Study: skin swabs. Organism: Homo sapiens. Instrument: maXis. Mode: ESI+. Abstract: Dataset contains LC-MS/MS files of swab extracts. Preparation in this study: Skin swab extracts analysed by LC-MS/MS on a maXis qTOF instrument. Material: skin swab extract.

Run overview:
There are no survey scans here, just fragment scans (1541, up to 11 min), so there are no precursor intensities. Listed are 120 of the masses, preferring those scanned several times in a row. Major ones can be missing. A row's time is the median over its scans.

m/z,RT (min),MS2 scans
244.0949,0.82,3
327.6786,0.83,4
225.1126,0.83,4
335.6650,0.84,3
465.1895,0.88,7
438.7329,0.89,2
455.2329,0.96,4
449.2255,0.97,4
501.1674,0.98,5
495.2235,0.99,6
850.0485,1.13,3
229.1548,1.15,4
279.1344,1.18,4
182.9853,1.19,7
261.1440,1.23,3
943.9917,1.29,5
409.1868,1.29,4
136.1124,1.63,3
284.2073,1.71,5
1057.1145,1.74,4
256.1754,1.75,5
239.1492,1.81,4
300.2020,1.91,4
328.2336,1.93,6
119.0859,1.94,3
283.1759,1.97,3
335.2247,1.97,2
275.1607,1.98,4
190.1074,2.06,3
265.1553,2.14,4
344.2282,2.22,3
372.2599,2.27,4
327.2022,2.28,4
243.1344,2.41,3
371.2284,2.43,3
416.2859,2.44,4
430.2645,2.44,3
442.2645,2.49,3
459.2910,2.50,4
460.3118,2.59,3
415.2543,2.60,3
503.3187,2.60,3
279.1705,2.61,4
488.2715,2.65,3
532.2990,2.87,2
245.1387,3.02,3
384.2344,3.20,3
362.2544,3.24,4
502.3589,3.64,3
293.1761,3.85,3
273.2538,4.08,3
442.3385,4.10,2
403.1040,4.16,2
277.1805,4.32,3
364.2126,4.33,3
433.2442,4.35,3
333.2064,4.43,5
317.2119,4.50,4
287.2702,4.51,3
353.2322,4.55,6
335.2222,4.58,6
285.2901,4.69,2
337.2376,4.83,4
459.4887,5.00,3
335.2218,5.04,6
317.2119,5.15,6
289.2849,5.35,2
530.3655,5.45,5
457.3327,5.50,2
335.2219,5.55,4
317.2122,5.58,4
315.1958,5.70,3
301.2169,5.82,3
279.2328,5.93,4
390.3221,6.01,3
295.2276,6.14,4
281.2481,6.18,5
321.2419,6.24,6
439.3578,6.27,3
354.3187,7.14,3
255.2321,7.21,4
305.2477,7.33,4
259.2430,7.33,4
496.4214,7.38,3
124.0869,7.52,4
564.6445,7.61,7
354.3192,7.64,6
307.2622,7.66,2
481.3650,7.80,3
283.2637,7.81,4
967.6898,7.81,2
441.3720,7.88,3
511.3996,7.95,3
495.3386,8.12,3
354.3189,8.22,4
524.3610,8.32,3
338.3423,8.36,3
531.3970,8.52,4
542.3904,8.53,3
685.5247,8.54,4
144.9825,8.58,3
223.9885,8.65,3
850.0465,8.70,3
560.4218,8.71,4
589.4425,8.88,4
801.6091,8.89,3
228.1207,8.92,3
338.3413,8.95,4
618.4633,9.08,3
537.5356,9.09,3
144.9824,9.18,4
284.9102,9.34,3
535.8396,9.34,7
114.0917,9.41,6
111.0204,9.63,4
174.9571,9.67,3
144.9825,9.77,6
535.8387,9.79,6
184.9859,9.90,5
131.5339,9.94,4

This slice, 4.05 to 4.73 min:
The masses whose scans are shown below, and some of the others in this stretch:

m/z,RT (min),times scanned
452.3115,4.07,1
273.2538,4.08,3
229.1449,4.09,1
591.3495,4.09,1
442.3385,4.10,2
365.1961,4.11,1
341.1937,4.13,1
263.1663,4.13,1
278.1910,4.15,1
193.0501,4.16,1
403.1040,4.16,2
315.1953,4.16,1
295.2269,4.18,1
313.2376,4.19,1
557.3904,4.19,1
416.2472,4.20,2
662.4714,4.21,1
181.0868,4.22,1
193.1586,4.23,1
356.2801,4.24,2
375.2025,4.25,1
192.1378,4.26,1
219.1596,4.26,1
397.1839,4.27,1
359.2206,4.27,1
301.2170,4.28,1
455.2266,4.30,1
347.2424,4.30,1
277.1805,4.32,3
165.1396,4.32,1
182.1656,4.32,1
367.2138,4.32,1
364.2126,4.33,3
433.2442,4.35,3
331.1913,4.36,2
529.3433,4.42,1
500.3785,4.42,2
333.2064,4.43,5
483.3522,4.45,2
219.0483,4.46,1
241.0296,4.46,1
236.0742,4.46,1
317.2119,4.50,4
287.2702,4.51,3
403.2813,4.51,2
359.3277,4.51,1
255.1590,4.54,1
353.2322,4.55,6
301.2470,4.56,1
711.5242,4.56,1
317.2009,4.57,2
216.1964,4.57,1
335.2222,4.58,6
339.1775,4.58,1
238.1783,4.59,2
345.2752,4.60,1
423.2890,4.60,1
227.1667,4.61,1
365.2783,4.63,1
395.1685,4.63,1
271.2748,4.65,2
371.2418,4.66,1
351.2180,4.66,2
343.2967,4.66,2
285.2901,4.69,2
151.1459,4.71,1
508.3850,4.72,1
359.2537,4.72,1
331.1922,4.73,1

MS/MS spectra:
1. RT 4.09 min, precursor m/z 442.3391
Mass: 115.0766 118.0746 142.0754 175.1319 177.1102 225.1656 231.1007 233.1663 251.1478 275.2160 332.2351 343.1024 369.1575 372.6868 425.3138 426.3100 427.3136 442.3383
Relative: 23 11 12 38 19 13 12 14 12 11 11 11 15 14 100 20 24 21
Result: Losses from the precursor: NH3 to 425.3138.

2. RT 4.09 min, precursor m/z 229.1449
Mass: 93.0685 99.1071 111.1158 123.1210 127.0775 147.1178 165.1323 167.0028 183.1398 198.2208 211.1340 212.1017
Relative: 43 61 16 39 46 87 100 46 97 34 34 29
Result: Losses from the precursor: H2O to 211.1340, CH2O2 to 183.1398. Fragments with one fitting formula: 111.1158 C8H15+.

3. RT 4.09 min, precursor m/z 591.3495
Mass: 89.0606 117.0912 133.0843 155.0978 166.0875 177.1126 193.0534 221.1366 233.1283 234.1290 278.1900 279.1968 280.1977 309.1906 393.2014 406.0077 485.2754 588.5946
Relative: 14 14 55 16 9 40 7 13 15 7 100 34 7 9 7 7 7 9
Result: Fragments with one fitting formula: 89.0606 C4H9O2+. Candidate ion formulas, none certain: C28H51N2O11+, score 0.22.

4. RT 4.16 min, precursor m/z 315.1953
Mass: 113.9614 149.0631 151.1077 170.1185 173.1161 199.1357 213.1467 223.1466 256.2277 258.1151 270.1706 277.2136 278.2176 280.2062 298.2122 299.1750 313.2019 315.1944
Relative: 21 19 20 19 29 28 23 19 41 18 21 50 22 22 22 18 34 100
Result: Tentative composition C20H27O3+. Some main peaks are unassigned, so the spectrum may be mixed.

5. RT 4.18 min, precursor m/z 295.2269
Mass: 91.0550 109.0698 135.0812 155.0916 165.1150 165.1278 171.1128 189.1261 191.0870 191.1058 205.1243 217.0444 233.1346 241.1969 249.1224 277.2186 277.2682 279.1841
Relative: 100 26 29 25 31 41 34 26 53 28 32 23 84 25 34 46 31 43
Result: Losses from the precursor: H2O to 277.2186, 3 H2O to 241.1969. Peaks explained: 277.2186 C18H29O2+, 91.0550 C7H7+. Tentative composition C18H31O3+. Some main peaks are unassigned, so the spectrum may be mixed.

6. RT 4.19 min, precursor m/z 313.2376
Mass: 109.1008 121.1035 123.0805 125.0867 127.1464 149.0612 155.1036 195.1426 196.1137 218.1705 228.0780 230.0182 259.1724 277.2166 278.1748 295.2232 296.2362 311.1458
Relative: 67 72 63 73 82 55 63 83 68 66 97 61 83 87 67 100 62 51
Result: Losses from the precursor: 2 H2O to 277.2166. Fragment formulas: 277.2166 C18H29O2+, 149.0612 C9H9O2+, 127.1464 C9H19+, 123.0805 C8H11O+, 109.1008 C8H13+. Tentative composition C18H33O4+. Some main peaks are unassigned, so the spectrum may be mixed.

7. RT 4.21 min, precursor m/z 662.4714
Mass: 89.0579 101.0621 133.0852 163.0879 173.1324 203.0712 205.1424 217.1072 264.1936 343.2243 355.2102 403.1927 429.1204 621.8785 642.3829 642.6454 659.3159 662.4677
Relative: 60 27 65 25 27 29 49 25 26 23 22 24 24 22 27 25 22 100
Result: Fragments with one fitting formula: 89.0579 C4H9O2+. Commonly read as 89.0579 (polyethylene glycol unit), though other structures fit.

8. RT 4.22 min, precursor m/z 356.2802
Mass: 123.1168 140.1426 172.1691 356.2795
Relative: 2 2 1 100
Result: Assigned product ions: 140.1426 C9H18N+, 123.1168 C9H15+. Ion C20H38NO4+, likely [M+H]+ of C20H37NO4; structure open. Confidence 0.79.
Possible structures for C20H37NO4 [M+H]+ (probability): 10% COC(=O)CCCCCCCCC(=O)OC1CC(C)(C)NC(C)(C)C1 (in silico); 90% something else

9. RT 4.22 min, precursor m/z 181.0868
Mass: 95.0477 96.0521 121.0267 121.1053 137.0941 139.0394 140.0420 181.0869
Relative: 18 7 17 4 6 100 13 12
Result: Assigned ions: 139.0394 C7H7O3+, 121.0267 C7H5O2+, 95.0477 C6H7O+. Ion C10H13O3+, likely [M+H]+ of C10H12O3; structure open. Confidence 0.97. Likely class: Benzene and substituted derivatives.
Possible structures for C10H12O3 [M+H]+ (probability): 36% Propylparaben, CCCOC(=O)c1ccc(O)cc1; 26% Isopropylparaben, CC(C)OC(=O)c1ccc(O)cc1; 5% 4-Propoxybenzoic acid, CCCOc1ccc(C(=O)O)cc1; 4% 4-Isopropoxybenzoic acid, CC(C)Oc1ccc(C(=O)O)cc1; 29% something else

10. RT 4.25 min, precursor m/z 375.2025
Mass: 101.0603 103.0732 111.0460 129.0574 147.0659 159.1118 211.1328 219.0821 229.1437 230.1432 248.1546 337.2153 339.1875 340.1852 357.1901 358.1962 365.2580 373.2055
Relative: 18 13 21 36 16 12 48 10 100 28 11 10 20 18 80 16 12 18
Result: Losses from the precursor: H2O to 357.1901, C6H10O4 to 229.1437. Assigned ions: 357.1901 C18H29O7+, 229.1437 C12H21O4+. Tentative composition C18H31O8+. Confidence 0.58.
Possible structures for C18H30O8 [M+H]+ (probability): 20% C=CC(=O)OCC(O)COCCCCCCOCC(O)COC(=O)C=C; 10% 6-[6-(5-carboxypentanoyloxy)hexoxy]-6-oxohexanoic acid, O=C(O)CCCCC(=O)OCCCCCCOC(=O)CCCCC(=O)O; 4% CC(CCCOC(=O)CCCCC(=O)O)COC(=O)CCCCC(=O)O; 66% something else

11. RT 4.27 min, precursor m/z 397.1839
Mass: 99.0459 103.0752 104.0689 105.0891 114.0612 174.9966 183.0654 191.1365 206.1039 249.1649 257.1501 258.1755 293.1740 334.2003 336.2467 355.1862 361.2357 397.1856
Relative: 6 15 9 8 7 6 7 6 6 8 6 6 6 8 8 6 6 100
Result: Fragments with one fitting formula: 104.0689 C4H10NO2+, 99.0459 C5H7O2+.

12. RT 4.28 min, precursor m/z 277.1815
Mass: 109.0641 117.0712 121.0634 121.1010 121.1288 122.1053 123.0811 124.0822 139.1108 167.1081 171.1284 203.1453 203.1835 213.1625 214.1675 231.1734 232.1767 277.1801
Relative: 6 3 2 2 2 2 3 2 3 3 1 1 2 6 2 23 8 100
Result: Assigned ions: 231.1734 C16H23O+, 213.1625 C16H21+, 167.1081 C10H15O2+, 139.1108 C9H15O+, 123.0811 C8H11O+, 109.0641 C7H9O+. Ion C17H25O3+, likely [M+H]+ of C17H24O3; structure open. Confidence 0.93.
Possible structures for C17H24O3 [M+H]+ (probability): 52% 13-Keto-8(14)-Podocarpen-18-oic acid, CC1(C(=O)O)CCCC2(C)C3CCC(=O)C=C3CCC12; 7% CC(C)=C1CC(C)(C(=O)O)C23CCCC12CC(=O)CC3; 3% CC1(C(=O)O)CCC2C(CCC3=CC(=O)CCC32C)C1; 38% something else

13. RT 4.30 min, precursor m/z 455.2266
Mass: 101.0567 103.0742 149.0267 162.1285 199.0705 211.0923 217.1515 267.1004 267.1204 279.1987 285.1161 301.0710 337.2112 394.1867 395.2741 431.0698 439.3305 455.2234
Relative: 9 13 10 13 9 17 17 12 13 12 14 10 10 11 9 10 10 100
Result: Losses from the precursor: C6H8O6 to 279.1987. Tentative composition C21H36NaO9+. Another ion of the same compound would help confirm this.

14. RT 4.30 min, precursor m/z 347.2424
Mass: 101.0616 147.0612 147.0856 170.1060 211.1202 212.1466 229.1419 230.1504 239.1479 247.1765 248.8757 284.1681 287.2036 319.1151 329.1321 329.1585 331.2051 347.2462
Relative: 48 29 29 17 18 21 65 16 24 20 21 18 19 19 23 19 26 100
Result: Fragments with one fitting formula: 101.0616 C5H9O2+.

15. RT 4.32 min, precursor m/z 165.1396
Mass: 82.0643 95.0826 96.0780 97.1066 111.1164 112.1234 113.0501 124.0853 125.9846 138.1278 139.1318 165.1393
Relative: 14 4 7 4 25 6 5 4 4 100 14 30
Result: Assigned ions: 138.1278 C9H16N+, 111.1164 C8H15+, 82.0643 C5H8N+. Ion C10H17N2+, likely [M+H]+ of C10H16N2; structure open. Confidence 0.94.

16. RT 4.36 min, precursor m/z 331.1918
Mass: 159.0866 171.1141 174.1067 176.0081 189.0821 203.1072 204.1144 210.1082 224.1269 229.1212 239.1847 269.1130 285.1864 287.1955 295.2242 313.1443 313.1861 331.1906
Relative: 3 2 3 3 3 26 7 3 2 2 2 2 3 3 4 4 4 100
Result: Fragments: 285.1864 C19H25O2+, 229.1212 C15H17O2+, 203.1072 C13H15O2+. Ion formula C20H27O4+; adduct and structure open. Confidence 0.93.

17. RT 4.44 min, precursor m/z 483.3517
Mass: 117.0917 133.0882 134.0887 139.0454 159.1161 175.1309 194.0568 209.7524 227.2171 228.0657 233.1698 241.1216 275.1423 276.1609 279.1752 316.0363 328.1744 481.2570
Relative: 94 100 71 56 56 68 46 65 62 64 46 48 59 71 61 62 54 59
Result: Tentative composition C24H51O9+. This scan alone may not settle the call. Some main peaks are unassigned, so the spectrum may be mixed.

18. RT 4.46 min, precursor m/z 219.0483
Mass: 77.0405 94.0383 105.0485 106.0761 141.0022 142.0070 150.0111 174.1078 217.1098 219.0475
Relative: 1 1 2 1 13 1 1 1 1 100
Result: Losses from the precursor: C6H6 to 141.0022. [M+H]+ of C12H10O2S; best candidate, uncertain: Diphenylsulfone, O=S(=O)(c1ccccc1)c1ccccc1. Confidence 0.69.
Possible structures for C12H10O2S [M+H]+ (probability): 69% Diphenylsulfone, O=S(=O)(c1ccccc1)c1ccccc1; 31% something else

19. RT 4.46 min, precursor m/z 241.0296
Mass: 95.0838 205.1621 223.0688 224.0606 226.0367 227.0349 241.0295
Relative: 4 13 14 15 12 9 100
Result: Comes out with scan 18, and together they fit one molecule, C12H10O2S, as [M+H]+ there and [M+Na]+ here. The ion is then C12H10NaO2S+.

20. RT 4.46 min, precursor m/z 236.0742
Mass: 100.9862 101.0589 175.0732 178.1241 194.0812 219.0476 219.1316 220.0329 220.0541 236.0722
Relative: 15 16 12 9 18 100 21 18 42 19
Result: Comes out with scan 18, and the two masses fit one molecule, C12H10O2S, as [M+H]+ there and [M+NH4]+ here. So this ion is probably C12H14NO2S+.

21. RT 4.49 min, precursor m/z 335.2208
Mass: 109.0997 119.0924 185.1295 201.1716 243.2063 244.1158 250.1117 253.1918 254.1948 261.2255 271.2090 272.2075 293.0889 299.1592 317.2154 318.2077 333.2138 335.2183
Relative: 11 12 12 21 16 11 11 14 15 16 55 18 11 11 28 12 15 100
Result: Peaks explained: 271.2090 C19H27O+, 109.0997 C8H13+. Tentative composition C20H31O4+. Some main peaks are unassigned, so the spectrum may be mixed.

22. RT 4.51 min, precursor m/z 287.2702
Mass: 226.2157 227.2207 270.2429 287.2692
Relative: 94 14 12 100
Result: Fragment formulas: 270.2429 C16H32NO2+, 226.2157 C14H28NO+. Ion C16H35N2O2+, likely [M+H]+ of C16H34N2O2; structure open. Confidence 0.99.
Possible structures for C16H34N2O2 [M+H]+ (probability): 47% N-[2-(2-hydroxyethylamino)ethyl]dodecanamide, CCCCCCCCCCCC(=O)NCCNCCO; 5% N-(2-aminoethyl)-N-(2-hydroxyethyl)dodecanamide, CCCCCCCCCCCC(=O)N(CCN)CCO; 48% something else

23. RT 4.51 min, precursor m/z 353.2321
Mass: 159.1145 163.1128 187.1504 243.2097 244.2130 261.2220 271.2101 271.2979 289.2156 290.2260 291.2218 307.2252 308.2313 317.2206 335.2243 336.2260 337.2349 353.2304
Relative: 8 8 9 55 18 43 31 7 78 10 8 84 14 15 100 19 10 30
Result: Ion formula C20H33O5+; adduct and structure open. Confidence 1.00.

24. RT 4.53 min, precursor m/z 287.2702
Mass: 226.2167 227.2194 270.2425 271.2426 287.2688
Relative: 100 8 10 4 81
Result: Assigned product ions: 270.2425 C16H32NO2+, 226.2167 C14H28NO+. Ion C16H35N2O2+, likely [M+H]+ of C16H34N2O2; structure open. Confidence 0.99.
Possible structures for C16H34N2O2 [M+H]+ (probability): 47% N-[2-(2-hydroxyethylamino)ethyl]dodecanamide, CCCCCCCCCCCC(=O)NCCNCCO; 5% N-(2-aminoethyl)-N-(2-hydroxyethyl)dodecanamide, CCCCCCCCCCCC(=O)N(CCN)CCO; 48% something else

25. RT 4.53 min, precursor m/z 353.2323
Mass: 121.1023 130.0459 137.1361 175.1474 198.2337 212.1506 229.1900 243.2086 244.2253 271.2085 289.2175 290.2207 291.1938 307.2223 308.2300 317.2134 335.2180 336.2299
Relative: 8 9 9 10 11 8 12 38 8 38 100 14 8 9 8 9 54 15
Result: Fragments: 335.2180 C20H31O4+, 289.2175 C19H29O2+, 271.2085 C19H27O+, 243.2086 C18H27+. Ion formula C20H33O5+; adduct and structure open. Confidence 0.97.

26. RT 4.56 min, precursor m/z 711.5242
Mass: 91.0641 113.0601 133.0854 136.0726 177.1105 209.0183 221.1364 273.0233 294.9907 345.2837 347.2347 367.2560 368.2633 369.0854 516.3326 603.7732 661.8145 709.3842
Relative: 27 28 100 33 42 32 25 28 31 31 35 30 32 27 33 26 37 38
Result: Tentative composition C36H72N4NaO8+. Another ion of the same compound would help confirm this. Confidence 0.67.

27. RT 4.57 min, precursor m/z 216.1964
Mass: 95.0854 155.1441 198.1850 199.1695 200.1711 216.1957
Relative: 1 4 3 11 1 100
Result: Losses from the precursor: NH3 to 199.1695, H2O to 198.1850. Tentatively NAE 10:0, CCCCCCCCCC(=O)NCCO or a related isomer (C12H25NO2, [M+H]+). Confidence 0.50.
Possible structures for C12H25NO2 [M+H]+ (probability): 45% NAE 10:0, CCCCCCCCCC(=O)NCCO; 7% 2-aminoethyl decanoate, CCCCCCCCCC(=O)OCCN; 48% something else

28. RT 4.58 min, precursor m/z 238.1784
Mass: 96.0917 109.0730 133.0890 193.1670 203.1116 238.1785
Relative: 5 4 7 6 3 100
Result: Elutes with scan 27, and the two masses fit one molecule, C12H25NO2, as [M+H]+ there and [M+Na]+ here. The ion is then C12H25NNaO2+.

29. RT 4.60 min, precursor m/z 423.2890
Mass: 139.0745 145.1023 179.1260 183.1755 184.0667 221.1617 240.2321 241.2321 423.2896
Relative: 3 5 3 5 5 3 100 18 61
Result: Fragments: 240.2321 C15H30NO+, 145.1023 C11H13+. [M+H]+ of C20H42N2O5S; probably CCCCCCCCCCCC(=O)NCCC[N+](C)(C)CC(O)CS(=O)(=O)[O-] or a near isomer. Confidence 0.73. Likely class: Fatty Acyls.

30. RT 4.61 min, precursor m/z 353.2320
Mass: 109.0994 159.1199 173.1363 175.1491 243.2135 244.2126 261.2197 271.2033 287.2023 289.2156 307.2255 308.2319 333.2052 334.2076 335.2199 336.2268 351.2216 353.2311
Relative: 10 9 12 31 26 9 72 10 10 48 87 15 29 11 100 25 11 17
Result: Assigned ions: 335.2199 C20H31O4+, 307.2255 C19H31O3+. Ion formula C20H33O5+; adduct and structure open. Confidence 1.00.

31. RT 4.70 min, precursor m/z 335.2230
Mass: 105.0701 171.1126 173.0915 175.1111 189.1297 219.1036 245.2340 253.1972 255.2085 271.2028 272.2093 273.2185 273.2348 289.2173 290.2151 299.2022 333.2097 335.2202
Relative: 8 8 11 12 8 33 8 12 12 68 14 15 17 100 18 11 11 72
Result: Peaks explained: 289.2173 C19H29O2+, 273.2185 C19H29O+, 271.2028 C19H27O+, 255.2085 C19H27+, 253.1972 C19H25+, 219.1036 C13H15O3+. Ion C20H31O4+, likely [M+H]+ of C20H30O4; structure open. Confidence 0.77.

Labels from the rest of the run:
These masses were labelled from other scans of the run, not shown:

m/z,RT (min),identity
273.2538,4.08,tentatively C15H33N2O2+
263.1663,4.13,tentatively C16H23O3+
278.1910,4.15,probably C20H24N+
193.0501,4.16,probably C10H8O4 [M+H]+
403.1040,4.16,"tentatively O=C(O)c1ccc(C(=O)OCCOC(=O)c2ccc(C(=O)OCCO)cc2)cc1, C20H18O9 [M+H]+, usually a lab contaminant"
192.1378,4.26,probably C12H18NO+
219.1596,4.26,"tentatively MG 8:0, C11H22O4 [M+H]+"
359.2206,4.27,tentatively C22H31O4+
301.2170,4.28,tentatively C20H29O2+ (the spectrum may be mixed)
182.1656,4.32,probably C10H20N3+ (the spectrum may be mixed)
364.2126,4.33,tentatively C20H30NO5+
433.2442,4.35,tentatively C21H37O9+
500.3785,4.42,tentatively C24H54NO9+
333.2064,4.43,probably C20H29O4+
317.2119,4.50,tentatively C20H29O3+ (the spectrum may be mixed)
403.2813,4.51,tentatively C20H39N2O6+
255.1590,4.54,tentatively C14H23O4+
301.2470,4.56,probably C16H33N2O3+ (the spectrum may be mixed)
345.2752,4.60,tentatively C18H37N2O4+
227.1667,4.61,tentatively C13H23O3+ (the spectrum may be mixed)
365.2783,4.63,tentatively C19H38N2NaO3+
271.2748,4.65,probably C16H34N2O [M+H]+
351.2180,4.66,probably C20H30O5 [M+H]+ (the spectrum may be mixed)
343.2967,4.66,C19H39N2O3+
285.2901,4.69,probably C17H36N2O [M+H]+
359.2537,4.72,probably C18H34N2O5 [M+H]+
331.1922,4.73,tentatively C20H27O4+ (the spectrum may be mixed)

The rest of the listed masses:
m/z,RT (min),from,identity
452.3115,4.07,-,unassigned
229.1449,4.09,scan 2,unassigned
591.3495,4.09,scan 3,unassigned
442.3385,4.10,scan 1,unassigned
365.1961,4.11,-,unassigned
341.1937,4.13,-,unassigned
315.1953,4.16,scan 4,tentatively C20H27O3+ (the spectrum may be mixed)
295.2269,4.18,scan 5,tentatively C18H31O3+ (the spectrum may be mixed)
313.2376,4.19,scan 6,tentatively C18H33O4+ (the spectrum may be mixed)
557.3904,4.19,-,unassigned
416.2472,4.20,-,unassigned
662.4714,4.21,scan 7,unassigned
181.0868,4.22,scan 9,probably C10H12O3 [M+H]+
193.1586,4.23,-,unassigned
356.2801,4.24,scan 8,probably C20H37NO4 [M+H]+
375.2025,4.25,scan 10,tentatively C18H31O8+
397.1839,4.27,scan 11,unassigned
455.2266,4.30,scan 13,tentatively C21H36NaO9+
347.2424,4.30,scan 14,unassigned
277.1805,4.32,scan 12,probably C17H24O3 [M+H]+
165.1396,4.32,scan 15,probably C10H16N2 [M+H]+
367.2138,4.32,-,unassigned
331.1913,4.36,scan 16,C20H27O4+
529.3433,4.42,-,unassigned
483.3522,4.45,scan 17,tentatively C24H51O9+ (the spectrum may be mixed)
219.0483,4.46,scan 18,"tentatively Diphenylsulfone, C12H10O2S [M+H]+, usually a lab contaminant"
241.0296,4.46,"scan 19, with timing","probably [M+Na]+ of the molecule that gives 219.0483 (tentatively Diphenylsulfone), usually a lab contaminant"
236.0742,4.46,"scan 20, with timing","probably [M+NH4]+ of the molecule that gives 219.0483 (tentatively Diphenylsulfone), usually a lab contaminant"
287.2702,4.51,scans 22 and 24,probably C16H34N2O2 [M+H]+
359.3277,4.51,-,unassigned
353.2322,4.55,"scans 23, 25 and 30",C20H33O5+
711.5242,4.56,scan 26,tentatively C36H72N4NaO8+
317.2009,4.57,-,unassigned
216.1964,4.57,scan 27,"tentatively NAE 10:0 or an isomer, C12H25NO2 [M+H]+"
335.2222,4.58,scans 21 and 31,probably C20H30O4 [M+H]+
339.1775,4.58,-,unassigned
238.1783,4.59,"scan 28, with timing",probably [M+Na]+ of the molecule that gives 216.1964 (tentatively NAE 10:0 or an isomer)
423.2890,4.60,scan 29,"likely CCCCCCCCCCCC(=O)NCCC[N+](C)(C)CC(O)CS(=O)(=O)[O-] or an isomer, C20H42N2O5S [M+H]+, usually a lab contaminant"
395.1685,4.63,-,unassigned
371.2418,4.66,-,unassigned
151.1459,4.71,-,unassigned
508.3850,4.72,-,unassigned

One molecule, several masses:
- At 4.46 min, 3 masses probably come from one molecule, tentatively Diphenylsulfone (C12H10O2S), usually a lab contaminant: 219.0483 [M+H]+, 241.0296 [M+Na]+ and 236.0742 [M+NH4]+.
- At 4.57 min, 2 masses probably come from one molecule, tentatively NAE 10:0 or an isomer (C12H25NO2): 216.1964 [M+H]+ and 238.1783 [M+Na]+.